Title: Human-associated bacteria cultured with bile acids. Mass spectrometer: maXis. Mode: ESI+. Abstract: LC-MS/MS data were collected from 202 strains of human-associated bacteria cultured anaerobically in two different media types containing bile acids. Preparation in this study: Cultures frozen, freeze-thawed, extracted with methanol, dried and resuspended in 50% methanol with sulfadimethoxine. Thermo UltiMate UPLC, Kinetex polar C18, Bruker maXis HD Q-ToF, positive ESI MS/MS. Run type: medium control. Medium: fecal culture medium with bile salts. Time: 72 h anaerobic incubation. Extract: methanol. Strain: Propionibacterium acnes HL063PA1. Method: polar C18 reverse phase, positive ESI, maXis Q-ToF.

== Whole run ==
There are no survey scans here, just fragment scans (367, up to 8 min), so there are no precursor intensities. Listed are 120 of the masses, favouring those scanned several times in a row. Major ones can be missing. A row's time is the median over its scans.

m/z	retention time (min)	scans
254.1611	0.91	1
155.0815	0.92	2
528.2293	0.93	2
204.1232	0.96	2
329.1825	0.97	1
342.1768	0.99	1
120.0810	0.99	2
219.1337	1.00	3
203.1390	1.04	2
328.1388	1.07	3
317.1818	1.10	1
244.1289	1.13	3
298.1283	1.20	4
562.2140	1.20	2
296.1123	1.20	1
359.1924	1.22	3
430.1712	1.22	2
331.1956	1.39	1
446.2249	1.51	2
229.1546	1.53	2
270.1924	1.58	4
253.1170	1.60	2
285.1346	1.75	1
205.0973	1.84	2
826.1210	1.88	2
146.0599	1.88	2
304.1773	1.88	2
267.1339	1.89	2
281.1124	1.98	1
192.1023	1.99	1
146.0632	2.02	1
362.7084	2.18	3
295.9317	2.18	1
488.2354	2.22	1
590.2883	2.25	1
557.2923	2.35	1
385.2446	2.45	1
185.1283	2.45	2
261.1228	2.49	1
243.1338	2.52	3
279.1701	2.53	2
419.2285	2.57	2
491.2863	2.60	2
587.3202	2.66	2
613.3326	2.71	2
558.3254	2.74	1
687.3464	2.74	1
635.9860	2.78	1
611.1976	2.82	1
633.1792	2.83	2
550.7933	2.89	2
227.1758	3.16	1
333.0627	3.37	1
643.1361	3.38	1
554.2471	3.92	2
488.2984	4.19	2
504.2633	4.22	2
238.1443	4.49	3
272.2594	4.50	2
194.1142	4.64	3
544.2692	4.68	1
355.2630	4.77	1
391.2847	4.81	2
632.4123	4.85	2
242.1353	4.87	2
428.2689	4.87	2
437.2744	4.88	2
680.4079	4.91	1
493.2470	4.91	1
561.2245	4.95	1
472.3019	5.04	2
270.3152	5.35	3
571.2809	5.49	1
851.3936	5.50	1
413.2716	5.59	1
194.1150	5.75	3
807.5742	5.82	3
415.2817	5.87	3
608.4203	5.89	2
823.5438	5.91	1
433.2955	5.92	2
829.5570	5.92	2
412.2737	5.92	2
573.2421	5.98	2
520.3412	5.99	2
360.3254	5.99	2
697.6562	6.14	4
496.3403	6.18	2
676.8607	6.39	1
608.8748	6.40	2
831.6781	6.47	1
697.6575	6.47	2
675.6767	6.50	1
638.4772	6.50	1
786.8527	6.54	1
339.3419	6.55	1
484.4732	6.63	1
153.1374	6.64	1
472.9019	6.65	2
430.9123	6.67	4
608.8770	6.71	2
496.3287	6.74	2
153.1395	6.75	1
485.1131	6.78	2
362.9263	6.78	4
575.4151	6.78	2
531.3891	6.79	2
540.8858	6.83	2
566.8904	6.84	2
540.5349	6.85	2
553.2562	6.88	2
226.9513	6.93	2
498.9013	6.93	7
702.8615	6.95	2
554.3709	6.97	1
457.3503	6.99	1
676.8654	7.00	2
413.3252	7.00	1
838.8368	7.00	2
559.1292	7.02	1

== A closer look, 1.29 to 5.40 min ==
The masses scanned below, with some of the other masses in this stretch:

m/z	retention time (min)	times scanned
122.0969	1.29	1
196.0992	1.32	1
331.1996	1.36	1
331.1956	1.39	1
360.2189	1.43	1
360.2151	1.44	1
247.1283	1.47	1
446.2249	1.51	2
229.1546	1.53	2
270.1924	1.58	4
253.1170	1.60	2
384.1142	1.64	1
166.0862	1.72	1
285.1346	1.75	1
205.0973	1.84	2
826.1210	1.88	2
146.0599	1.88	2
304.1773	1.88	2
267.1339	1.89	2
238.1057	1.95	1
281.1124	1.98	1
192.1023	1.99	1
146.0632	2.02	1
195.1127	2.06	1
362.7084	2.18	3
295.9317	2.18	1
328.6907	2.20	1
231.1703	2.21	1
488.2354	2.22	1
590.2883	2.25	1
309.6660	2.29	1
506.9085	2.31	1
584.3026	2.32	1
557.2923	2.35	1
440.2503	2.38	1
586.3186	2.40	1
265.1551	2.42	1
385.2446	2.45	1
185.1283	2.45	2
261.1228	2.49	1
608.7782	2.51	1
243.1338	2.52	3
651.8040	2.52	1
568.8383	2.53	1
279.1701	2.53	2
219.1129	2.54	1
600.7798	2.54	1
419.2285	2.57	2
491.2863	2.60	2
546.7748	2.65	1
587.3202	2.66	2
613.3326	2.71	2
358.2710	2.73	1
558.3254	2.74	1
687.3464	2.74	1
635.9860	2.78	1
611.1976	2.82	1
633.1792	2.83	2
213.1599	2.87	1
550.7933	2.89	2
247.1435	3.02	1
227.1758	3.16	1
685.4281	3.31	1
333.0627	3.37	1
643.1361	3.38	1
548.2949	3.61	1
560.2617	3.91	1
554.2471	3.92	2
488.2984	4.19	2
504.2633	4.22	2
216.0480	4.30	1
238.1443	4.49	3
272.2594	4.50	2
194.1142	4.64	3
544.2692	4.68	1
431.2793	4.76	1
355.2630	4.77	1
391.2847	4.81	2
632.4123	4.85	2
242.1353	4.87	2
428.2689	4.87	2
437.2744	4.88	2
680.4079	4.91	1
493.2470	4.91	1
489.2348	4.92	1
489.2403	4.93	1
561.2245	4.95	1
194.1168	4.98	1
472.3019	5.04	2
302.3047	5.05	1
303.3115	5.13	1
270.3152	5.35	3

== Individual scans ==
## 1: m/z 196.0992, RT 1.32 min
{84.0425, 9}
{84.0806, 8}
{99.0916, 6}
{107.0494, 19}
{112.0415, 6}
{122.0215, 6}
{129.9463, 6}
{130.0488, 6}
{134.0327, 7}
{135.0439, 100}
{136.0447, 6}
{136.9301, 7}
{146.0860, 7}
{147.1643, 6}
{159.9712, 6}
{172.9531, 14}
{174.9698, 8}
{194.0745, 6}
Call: No annotation.

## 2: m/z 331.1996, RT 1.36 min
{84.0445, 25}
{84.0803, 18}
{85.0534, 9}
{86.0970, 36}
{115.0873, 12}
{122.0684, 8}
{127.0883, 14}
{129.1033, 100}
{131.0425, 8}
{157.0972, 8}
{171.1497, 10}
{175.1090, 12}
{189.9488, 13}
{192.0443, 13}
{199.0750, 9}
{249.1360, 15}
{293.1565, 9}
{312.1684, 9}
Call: Best ion formula, uncertain: C14H27N4O5+. This scan alone may not settle the call.

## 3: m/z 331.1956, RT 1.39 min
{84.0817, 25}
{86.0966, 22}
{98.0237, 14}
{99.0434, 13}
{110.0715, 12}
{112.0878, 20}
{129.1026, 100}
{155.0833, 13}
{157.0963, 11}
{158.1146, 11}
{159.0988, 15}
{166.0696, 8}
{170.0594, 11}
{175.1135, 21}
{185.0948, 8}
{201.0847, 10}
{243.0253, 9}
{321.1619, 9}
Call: Ion C14H27N4O5+, likely [M+H]+ of C14H26N4O5; structure open. This scan alone may not settle the call. Confidence 0.71.
Peak formulas, by exact mass: 84.0817 = C5H10N+; 86.0966 = C5H12N+; 98.0237 = C4H4NO2+; 99.0434 = C5H7O2+; 110.0715 = C5H8N3+; 112.0878 = C5H10N3+; 129.1026 = C6H13N2O+; 157.0963 = C7H13N2O2+; 170.0594 = C11H8NO+

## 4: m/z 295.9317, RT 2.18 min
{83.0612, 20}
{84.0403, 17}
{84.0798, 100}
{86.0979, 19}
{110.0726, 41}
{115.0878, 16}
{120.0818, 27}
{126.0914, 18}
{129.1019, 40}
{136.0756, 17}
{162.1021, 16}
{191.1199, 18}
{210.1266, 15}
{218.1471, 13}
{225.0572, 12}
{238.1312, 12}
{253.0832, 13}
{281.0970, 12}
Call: Small ions: 84.0798 C5H10N+, 83.0612 C4H7N2+. Commonly read as 84.0798 (lysine or pipecolate immonium), though other structures fit.

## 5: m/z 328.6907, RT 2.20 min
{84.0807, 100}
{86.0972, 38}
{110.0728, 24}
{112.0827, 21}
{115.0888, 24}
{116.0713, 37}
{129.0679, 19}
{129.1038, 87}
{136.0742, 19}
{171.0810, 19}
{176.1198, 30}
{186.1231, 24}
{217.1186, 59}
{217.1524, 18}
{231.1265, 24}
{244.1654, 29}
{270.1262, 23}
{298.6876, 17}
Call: Small ions: 116.0713 C5H10NO2+, 86.0972 C5H12N+, 84.0807 C5H10N+. Commonly read as 86.0972 (leucine or isoleucine immonium), 84.0807 (lysine or pipecolate immonium), though other structures fit.

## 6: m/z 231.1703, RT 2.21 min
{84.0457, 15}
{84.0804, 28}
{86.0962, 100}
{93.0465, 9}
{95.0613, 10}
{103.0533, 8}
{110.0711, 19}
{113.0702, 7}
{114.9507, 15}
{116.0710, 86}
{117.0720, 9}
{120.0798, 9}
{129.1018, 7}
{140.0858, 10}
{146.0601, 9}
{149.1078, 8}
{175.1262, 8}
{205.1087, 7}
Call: Ion C11H23N2O3+, likely [M+H]+ of C11H22N2O3; structure open. Confidence 0.78. Class: Carboxylic acids and derivatives.
Peak formulas, by exact mass: 84.0804 = C5H10N+; 86.0962 = C5H12N+; 95.0613 = C5H7N2+; 103.0533 = C8H7+; 113.0702 = C5H9N2O+; 116.0710 = C5H10NO2+; 120.0798 = C8H10N+; 129.1018 = C6H13N2O+; 149.1078 = C9H13N2+

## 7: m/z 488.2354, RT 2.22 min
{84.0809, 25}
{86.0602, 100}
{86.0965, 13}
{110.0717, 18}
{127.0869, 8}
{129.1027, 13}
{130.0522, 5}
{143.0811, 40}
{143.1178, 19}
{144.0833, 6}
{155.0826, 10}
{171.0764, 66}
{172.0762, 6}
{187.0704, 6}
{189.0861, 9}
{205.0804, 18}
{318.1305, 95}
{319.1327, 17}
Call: Tentatively CC(C)CC(NC(=O)CN)C(=O)N1CC(O)CC1C(=O)NCC(=O)NC(CCC(=O)O)C(=O)O or a related isomer (C20H33N5O9, [M+H]+). Confidence 0.51.
Candidates for C20H33N5O9 [M+H]+, with the chance of each: CC(C)CC(NC(=O)CN)C(=O)N1CC(O)CC1C(=O)NCC(=O)NC(CCC(=O)O)C(=O)O 0.41; CCC(C)C(NC(=O)CN)C(=O)N1CC(O)CC1C(=O)NCC(=O)NC(CCC(=O)O)C(=O)O (in silico) 0.04; other 0.55
Peak formulas, by exact mass: 84.0809 = C5H10N+; 86.0602 = C4H8NO+; 86.0965 = C5H12N+; 110.0717 = C5H8N3+; 127.0869 = C6H11N2O+; 129.1027 = C6H13N2O+; 143.0811 = C6H11N2O2+; 143.1178 = C7H15N2O+; 171.0764 = C7H11N2O3+; 172.0762 = C11H10NO+; 187.0704 = C7H11N2O4+; 189.0861 = C7H13N2O4+; 318.1305 = C12H20N3O7+

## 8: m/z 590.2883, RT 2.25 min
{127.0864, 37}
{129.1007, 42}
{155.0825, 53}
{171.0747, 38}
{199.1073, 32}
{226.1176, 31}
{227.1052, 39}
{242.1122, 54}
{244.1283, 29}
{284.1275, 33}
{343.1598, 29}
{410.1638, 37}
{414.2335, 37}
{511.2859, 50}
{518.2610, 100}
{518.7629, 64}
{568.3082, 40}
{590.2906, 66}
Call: No annotation.

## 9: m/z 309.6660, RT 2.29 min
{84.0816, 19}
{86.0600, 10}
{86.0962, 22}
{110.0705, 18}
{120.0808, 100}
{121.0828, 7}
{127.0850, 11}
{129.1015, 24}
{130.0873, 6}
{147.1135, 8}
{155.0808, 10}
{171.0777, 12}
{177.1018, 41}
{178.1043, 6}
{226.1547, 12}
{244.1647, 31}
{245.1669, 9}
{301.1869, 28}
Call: Small ions: 86.0962 C5H12N+, 86.0600 C4H8NO+, 84.0816 C5H10N+. Commonly read as 86.0962 (leucine or isoleucine immonium), 84.0816 (lysine or pipecolate immonium), though other structures fit.

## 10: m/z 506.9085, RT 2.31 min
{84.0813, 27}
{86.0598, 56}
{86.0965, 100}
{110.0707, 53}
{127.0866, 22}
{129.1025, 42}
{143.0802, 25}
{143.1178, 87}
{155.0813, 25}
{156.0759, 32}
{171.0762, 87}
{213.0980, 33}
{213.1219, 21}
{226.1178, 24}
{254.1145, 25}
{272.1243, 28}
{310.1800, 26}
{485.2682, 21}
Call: Small ions: 171.0762 C7H11N2O3+, 156.0759 C6H10N3O2+, 129.1025 C6H13N2O+, 110.0707 C5H8N3+, 86.0965 C5H12N+, 86.0598 C4H8NO+, 84.0813 C5H10N+. Commonly read as 110.0707 (histidine immonium), 86.0965 (leucine or isoleucine immonium), 84.0813 (lysine or pipecolate immonium), though other structures fit.

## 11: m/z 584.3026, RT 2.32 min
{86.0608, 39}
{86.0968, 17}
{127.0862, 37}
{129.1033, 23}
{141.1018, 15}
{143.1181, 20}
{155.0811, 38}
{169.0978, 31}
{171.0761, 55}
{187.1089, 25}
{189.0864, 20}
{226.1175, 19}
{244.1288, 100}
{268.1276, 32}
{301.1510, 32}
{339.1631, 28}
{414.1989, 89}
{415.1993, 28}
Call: Best ion formula, uncertain: C25H42N7O9+. Confidence 0.64.
Peak formulas, by exact mass: 86.0608 = C4H8NO+; 86.0968 = C5H12N+; 127.0862 = C6H11N2O+; 141.1018 = C7H13N2O+; 143.1181 = C7H15N2O+; 155.0811 = C7H11N2O2+; 169.0978 = C8H13N2O2+; 171.0761 = C7H11N2O3+; 189.0864 = C7H13N2O4+; 226.1175 = C10H16N3O3+; 244.1288 = C10H18N3O4+; 301.1510 = C12H21N4O5+; 414.1989 = C17H28N5O7+

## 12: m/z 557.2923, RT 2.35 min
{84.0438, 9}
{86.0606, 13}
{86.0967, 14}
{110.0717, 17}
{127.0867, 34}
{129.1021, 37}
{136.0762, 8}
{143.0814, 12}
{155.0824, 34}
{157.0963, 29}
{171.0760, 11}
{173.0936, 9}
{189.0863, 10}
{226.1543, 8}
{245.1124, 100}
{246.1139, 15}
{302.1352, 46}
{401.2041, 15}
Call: Ion C24H41N6O9+, likely [M+H]+ of C24H40N6O9; structure open. Confidence 0.79.
Candidates for C24H40N6O9 [M+H]+, with the chance of each: CC(C)C(NC(=O)CN)C(=O)NC(C(=O)NCC(=O)N1CCCC1C(=O)NC(CCC(=O)O)C(=O)O)C(C)C (in silico) 0.15; other 0.85
Peak formulas, by exact mass: 84.0438 = C4H6NO+; 86.0606 = C4H8NO+; 86.0967 = C5H12N+; 110.0717 = C5H8N3+; 127.0867 = C6H11N2O+; 129.1021 = C6H13N2O+; 136.0762 = C8H10NO+; 143.0814 = C6H11N2O2+; 155.0824 = C7H11N2O2+; 157.0963 = C7H13N2O2+; 171.0760 = C7H11N2O3+; 189.0863 = C7H13N2O4+; 226.1543 = C11H20N3O2+; 245.1124 = C10H17N2O5+; 302.1352 = C12H20N3O6+

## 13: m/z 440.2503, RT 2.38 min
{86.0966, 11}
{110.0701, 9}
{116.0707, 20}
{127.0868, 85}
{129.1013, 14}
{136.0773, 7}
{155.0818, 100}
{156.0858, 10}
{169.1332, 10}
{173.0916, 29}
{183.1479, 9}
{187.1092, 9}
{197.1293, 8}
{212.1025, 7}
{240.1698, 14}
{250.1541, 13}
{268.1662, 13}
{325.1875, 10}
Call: Tentatively CC(C)CC(NC(=O)C1CCCN1C(=O)CN)C(=O)NCC(=O)N1CCCC1C(=O)O or a related isomer (C20H33N5O6, [M+H]+). Confidence 0.51. Class: Polypeptides.
Candidates for C20H33N5O6 [M+H]+, with the chance of each: CC(C)CC(NC(=O)C1CCCN1C(=O)CN)C(=O)NCC(=O)N1CCCC1C(=O)O 0.39; CCC(C)C(NC(=O)C1CCCN1C(=O)CN)C(=O)NCC(=O)N1CCCC1C(=O)O 0.15; other 0.46
Peak formulas, by exact mass: 86.0966 = C5H12N+; 116.0707 = C5H10NO2+; 127.0868 = C6H11N2O+; 129.1013 = C6H13N2O+; 155.0818 = C7H11N2O2+; 169.1332 = C9H17N2O+; 173.0916 = C7H13N2O3+; 197.1293 = C10H17N2O2+; 212.1025 = C9H14N3O3+; 240.1698 = C12H22N3O2+; 250.1541 = C13H20N3O2+; 268.1662 = C13H22N3O3+; 325.1875 = C15H25N4O4+

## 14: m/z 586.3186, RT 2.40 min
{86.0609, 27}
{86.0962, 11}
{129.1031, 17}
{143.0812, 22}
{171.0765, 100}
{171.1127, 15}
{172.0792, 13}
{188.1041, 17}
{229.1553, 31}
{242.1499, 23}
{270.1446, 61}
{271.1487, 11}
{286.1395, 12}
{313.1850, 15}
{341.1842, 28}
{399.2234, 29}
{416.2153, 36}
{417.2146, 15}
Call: Ion C25H44N7O9+, likely [M+H]+ of C25H43N7O9; structure open. Confidence 0.80.
Peak formulas, by exact mass: 86.0609 = C4H8NO+; 86.0962 = C5H12N+; 129.1031 = C6H13N2O+; 143.0812 = C6H11N2O2+; 171.0765 = C7H11N2O3+; 171.1127 = C8H15N2O2+; 229.1553 = C11H21N2O3+; 242.1499 = C11H20N3O3+; 341.1842 = C17H27NO6+•; 399.2234 = C18H31N4O6+

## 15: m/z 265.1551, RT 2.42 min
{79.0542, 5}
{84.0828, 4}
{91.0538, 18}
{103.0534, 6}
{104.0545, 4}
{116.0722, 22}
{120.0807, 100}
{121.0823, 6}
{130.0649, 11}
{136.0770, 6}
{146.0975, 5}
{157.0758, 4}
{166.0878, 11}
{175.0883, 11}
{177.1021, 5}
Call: Ion C14H21N2O3+, likely [M+H]+ of C14H20N2O3; structure open. Confidence 0.86. Class: Carboxylic acids and derivatives.
Peak formulas, by exact mass: 79.0542 = C6H7+; 91.0538 = C7H7+; 103.0534 = C8H7+; 120.0807 = C8H10N+; 130.0649 = C9H8N+; 177.1021 = C10H13N2O+ loss of C4H8O2

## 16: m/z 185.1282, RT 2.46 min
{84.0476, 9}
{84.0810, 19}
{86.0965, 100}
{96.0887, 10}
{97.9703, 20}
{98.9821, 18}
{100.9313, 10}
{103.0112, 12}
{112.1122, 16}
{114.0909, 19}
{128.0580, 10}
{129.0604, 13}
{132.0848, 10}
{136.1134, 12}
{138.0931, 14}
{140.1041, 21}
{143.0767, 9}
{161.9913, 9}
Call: Best ion formula, uncertain: C9H17N2O2+. Confidence 0.87.
Peak formulas, by exact mass: 84.0810 = C5H10N+; 86.0965 = C5H12N+ loss of C4H5NO2; 112.1122 = C7H14N+ loss of C2H3NO2; 114.0909 = C6H12NO+ loss of C3H5NO

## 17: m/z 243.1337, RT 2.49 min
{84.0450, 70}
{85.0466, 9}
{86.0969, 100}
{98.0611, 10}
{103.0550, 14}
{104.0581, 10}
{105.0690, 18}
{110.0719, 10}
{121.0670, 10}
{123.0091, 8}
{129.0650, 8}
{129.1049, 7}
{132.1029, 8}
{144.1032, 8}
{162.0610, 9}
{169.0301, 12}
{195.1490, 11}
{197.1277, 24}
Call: Best ion formula, uncertain: C11H19N2O4+. Confidence 0.83. Class: Carboxylic acids and derivatives.
Peak formulas, by exact mass: 84.0450 = C4H6NO+; 86.0969 = C5H12N+; 103.0550 = C8H7+; 105.0690 = C8H9+; 129.0650 = C5H9N2O2+; 197.1277 = C10H17N2O2+ loss of CH2O2

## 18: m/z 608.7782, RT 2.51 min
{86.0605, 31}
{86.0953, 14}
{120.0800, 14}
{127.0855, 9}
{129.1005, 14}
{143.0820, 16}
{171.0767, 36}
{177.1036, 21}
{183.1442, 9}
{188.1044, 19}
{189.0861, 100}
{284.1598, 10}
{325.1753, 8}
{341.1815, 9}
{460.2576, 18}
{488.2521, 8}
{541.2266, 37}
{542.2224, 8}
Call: Small ions: 120.0800 C8H10N+, 86.0605 C4H8NO+.

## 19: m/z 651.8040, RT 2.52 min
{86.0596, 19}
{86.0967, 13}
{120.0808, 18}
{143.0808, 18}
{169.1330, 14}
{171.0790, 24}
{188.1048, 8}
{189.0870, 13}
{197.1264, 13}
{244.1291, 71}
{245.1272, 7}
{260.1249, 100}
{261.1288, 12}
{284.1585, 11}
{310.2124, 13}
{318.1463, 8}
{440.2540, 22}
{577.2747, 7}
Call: Small ions: 143.0808 C6H11N2O2+, 120.0808 C8H10N+, 86.0967 C5H12N+, 86.0596 C4H8NO+. Commonly read as 120.0808 (phenylalanine immonium), though other structures fit.

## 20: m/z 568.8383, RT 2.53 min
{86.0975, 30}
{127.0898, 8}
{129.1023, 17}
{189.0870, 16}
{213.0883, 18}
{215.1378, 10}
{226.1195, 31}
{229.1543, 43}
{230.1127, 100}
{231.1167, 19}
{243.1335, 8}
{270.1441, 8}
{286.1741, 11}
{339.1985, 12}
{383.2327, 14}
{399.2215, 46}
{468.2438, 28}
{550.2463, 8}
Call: Small ions: 129.1023 C6H13N2O+.

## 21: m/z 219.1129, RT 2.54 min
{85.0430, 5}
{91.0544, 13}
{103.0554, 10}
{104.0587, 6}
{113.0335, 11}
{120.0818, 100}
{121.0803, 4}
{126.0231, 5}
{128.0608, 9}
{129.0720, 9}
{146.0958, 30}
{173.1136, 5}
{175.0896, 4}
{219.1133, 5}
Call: Composition C12H15N2O2+; not identified further. This scan alone may not settle the call.

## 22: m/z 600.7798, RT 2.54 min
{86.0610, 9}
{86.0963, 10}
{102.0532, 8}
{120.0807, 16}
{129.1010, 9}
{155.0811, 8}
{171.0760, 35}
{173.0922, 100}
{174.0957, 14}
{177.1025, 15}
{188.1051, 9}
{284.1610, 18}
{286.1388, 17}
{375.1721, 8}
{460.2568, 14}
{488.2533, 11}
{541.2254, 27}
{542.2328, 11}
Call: Small ions: 171.0760 C7H11N2O3+, 120.0807 C8H10N+, 86.0963 C5H12N+. Commonly read as 120.0807 (phenylalanine immonium), though other structures fit.

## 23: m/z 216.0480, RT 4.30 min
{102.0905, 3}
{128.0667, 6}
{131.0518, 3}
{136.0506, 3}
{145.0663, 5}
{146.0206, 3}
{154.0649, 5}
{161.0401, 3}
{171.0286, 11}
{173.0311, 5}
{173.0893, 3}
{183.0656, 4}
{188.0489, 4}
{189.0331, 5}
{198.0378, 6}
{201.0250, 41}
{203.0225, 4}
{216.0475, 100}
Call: Ion C12H10NOS+, likely [M+H]+ of C12H9NOS; structure open. This scan alone may not settle the call. Confidence 0.77.
Peak formulas, by exact mass: 154.0649 = C11H8N+ loss of CH2OS; 198.0378 = C12H8NS+ loss of H2O; 201.0250 = C11H7NOS+•; 216.0475 = precursor

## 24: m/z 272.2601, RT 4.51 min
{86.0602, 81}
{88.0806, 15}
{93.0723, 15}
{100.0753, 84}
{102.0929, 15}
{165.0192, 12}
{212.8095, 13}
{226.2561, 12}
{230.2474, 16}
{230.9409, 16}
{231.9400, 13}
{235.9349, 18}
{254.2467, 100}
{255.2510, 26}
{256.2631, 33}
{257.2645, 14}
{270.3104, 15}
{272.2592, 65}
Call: Composition C16H34NO2+; not identified further. This scan alone may not settle the call.

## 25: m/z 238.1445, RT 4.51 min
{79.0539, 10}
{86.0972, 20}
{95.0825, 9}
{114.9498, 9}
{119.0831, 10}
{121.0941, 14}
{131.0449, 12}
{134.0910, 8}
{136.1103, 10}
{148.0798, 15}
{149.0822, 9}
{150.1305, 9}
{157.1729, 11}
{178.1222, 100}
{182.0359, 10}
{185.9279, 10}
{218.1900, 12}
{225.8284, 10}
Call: Best ion formula, uncertain: C13H20NO3+. Confidence 0.65.
Peak formulas, by exact mass: 79.0539 = C6H7+; 86.0972 = C5H12N+; 178.1222 = C11H16NO+ loss of C2H4O2

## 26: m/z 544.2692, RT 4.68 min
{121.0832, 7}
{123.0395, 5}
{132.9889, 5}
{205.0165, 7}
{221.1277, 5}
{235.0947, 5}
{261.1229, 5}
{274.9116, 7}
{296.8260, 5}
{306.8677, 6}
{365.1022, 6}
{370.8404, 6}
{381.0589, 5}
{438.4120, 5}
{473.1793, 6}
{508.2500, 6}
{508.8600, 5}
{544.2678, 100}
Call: Best ion formula, uncertain: C31H39NNaO6+. This scan alone may not settle the call.

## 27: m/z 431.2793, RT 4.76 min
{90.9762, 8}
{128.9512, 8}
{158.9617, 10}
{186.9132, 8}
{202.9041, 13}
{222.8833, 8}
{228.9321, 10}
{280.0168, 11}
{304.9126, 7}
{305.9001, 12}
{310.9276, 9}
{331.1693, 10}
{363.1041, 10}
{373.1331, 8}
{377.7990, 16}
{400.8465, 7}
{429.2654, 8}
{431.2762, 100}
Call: Best ion formula, uncertain: C24H40NaO5+. This scan alone may not settle the call.

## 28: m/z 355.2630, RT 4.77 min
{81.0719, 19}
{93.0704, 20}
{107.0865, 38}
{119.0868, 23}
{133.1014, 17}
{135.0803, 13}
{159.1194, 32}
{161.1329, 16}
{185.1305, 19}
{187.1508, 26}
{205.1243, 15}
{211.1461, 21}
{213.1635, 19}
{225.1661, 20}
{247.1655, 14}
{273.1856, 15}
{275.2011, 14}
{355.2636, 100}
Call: Composition C24H35O2+; not identified further.

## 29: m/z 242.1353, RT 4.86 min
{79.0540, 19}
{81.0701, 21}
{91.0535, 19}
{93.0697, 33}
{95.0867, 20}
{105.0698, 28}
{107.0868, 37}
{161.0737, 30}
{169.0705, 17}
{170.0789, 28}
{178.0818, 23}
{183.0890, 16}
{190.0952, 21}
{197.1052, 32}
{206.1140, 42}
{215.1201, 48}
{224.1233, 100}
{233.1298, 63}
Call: Losses from the precursor: 2 H2O to 206.1140.

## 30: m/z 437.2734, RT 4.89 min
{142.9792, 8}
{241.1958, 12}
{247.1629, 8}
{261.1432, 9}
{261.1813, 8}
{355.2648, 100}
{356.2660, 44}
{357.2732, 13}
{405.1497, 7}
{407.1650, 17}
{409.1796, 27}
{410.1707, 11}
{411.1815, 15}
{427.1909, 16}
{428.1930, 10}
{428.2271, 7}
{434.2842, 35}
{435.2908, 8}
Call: Best ion formula, uncertain: C25H41O4S+. This scan alone may not settle the call. Some main peaks are unassigned, so the spectrum may be mixed.

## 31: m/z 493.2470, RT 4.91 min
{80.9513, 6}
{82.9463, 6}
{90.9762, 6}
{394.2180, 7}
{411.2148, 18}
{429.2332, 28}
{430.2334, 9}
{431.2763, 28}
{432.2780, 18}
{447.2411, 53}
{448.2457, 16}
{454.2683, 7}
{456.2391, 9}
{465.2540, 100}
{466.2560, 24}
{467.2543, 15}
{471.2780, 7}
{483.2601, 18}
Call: Best ion formula, uncertain: C27H33N4O5+. This scan alone may not settle the call.

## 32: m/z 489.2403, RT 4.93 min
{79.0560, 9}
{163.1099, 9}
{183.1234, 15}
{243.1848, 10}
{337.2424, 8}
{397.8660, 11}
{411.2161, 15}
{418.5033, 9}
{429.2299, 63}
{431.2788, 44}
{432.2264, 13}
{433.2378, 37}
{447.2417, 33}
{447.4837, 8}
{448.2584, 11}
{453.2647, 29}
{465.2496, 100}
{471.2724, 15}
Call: Losses from the precursor: HCl to 453.2647.

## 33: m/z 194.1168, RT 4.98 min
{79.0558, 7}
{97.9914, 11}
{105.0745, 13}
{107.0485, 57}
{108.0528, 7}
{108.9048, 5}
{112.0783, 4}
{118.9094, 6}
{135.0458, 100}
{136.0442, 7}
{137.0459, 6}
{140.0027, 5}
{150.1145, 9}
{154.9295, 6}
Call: Composition C11H16NO2+; not identified further. This scan alone may not settle the call. Some main peaks are unassigned, so the spectrum may be mixed.

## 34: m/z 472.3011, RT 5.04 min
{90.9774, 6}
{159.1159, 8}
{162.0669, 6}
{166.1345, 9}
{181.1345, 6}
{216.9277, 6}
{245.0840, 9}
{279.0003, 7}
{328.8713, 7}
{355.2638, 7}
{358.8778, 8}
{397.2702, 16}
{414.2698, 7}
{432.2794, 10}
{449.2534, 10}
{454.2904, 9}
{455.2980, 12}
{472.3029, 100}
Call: Best ion formula, uncertain: C26H43NNaO5+. This scan alone may not settle the call.

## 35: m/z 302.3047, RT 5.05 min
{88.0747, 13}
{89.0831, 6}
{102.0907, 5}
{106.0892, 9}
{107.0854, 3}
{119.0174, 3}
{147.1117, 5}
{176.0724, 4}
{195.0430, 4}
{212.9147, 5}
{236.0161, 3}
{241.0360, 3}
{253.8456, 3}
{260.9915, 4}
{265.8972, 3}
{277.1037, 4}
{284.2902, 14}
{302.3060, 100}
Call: Best ion formula, uncertain: C18H40NO2+.

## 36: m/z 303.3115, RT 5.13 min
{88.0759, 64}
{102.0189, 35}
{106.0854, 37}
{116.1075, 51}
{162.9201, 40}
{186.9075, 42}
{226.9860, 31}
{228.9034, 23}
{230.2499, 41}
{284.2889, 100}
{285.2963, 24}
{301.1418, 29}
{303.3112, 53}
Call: Small ions: 116.1075 C6H14NO+, 102.0189 C3H4NO3+, 88.0759 C4H10NO+.

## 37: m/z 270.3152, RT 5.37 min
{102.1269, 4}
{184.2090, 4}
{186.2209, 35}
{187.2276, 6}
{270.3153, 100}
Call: Composition C18H40N+; not identified further. Confidence 0.96. Class: Organonitrogen compounds. This scan alone may not settle the call.
Peak formulas, by exact mass: 102.1269 = C6H16N+; 186.2209 = C12H28N+ loss of C6H12; 270.3153 = precursor

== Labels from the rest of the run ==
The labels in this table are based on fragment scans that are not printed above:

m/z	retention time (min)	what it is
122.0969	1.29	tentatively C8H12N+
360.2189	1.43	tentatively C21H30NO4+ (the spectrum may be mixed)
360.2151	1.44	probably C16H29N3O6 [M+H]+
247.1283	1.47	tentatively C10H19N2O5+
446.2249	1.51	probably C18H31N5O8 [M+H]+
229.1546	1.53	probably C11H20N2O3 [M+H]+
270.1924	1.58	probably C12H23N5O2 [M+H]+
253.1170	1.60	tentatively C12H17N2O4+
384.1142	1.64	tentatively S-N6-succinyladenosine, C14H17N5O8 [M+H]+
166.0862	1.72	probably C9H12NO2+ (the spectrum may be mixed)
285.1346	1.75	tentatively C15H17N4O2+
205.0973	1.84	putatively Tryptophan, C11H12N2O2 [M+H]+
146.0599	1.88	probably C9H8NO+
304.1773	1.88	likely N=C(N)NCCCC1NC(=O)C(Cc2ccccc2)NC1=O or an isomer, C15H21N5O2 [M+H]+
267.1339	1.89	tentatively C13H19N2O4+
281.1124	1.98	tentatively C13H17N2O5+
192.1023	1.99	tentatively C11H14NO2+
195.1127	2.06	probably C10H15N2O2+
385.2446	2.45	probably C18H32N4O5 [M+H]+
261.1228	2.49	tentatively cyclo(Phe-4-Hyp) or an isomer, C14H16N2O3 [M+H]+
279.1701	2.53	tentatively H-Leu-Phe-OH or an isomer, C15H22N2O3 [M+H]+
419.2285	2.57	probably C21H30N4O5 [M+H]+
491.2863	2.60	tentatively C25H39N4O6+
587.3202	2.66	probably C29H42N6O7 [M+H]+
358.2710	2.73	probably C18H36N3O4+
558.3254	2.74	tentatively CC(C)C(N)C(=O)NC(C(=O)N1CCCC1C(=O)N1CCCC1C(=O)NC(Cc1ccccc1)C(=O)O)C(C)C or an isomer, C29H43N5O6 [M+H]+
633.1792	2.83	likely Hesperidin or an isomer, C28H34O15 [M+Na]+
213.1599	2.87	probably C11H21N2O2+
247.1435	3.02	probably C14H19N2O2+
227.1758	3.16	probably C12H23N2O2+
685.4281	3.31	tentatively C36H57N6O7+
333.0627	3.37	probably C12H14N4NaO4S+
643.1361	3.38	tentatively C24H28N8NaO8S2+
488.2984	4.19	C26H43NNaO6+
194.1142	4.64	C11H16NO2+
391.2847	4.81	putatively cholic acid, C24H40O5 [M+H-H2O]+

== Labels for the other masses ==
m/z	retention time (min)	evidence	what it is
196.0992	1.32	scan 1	unknown
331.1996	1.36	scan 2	tentatively C14H27N4O5+
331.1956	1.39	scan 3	probably C14H26N4O5 [M+H]+
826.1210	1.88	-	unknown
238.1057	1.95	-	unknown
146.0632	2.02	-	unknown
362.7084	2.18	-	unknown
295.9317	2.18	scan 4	unknown
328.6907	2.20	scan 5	unknown
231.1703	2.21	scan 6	probably C11H22N2O3 [M+H]+
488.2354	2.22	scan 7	tentatively CC(C)CC(NC(=O)CN)C(=O)N1CC(O)CC1C(=O)NCC(=O)NC(CCC(=O)O)C(=O)O or an isomer, C20H33N5O9 [M+H]+
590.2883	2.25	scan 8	unknown
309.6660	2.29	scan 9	unknown
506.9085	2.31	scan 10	unknown
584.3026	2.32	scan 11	tentatively C25H42N7O9+
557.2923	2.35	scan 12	probably C24H40N6O9 [M+H]+
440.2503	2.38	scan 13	tentatively CC(C)CC(NC(=O)C1CCCN1C(=O)CN)C(=O)NCC(=O)N1CCCC1C(=O)O or an isomer, C20H33N5O6 [M+H]+
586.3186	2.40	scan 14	probably C25H43N7O9 [M+H]+
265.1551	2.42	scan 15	probably C14H20N2O3 [M+H]+
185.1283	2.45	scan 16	tentatively C9H17N2O2+
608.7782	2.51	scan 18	unknown
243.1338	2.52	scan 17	tentatively C11H19N2O4+
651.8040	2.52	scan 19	unknown
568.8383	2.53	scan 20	unknown
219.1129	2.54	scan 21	probably C12H15N2O2+
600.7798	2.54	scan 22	unknown
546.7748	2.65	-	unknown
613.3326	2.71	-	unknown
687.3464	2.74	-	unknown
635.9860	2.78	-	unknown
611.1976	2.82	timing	probably [M+H]+ of the molecule that gives 633.1792 (likely Hesperidin or an isomer)
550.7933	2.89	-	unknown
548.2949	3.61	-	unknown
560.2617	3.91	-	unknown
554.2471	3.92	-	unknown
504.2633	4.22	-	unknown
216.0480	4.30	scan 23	probably C12H9NOS [M+H]+
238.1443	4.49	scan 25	tentatively C13H20NO3+
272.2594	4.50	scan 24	probably C16H34NO2+
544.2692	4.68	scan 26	tentatively C31H39NNaO6+
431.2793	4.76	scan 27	tentatively C24H40NaO5+
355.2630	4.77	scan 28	probably C24H35O2+
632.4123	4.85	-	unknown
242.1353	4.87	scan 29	unknown
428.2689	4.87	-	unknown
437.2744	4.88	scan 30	tentatively C25H41O4S+ (the spectrum may be mixed)
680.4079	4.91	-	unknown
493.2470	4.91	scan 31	tentatively C27H33N4O5+
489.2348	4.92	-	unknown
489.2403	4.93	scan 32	unknown
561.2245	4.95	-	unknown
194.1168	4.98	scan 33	probably C11H16NO2+ (the spectrum may be mixed)
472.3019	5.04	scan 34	tentatively C26H43NNaO5+
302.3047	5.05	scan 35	tentatively C18H40NO2+
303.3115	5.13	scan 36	unknown
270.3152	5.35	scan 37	probably C18H40N+

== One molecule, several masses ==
- At 2.83 min, 2 masses probably come from one molecule, likely Hesperidin or an isomer (C28H34O15): 633.1792 [M+Na]+ and 611.1976 [M+H]+.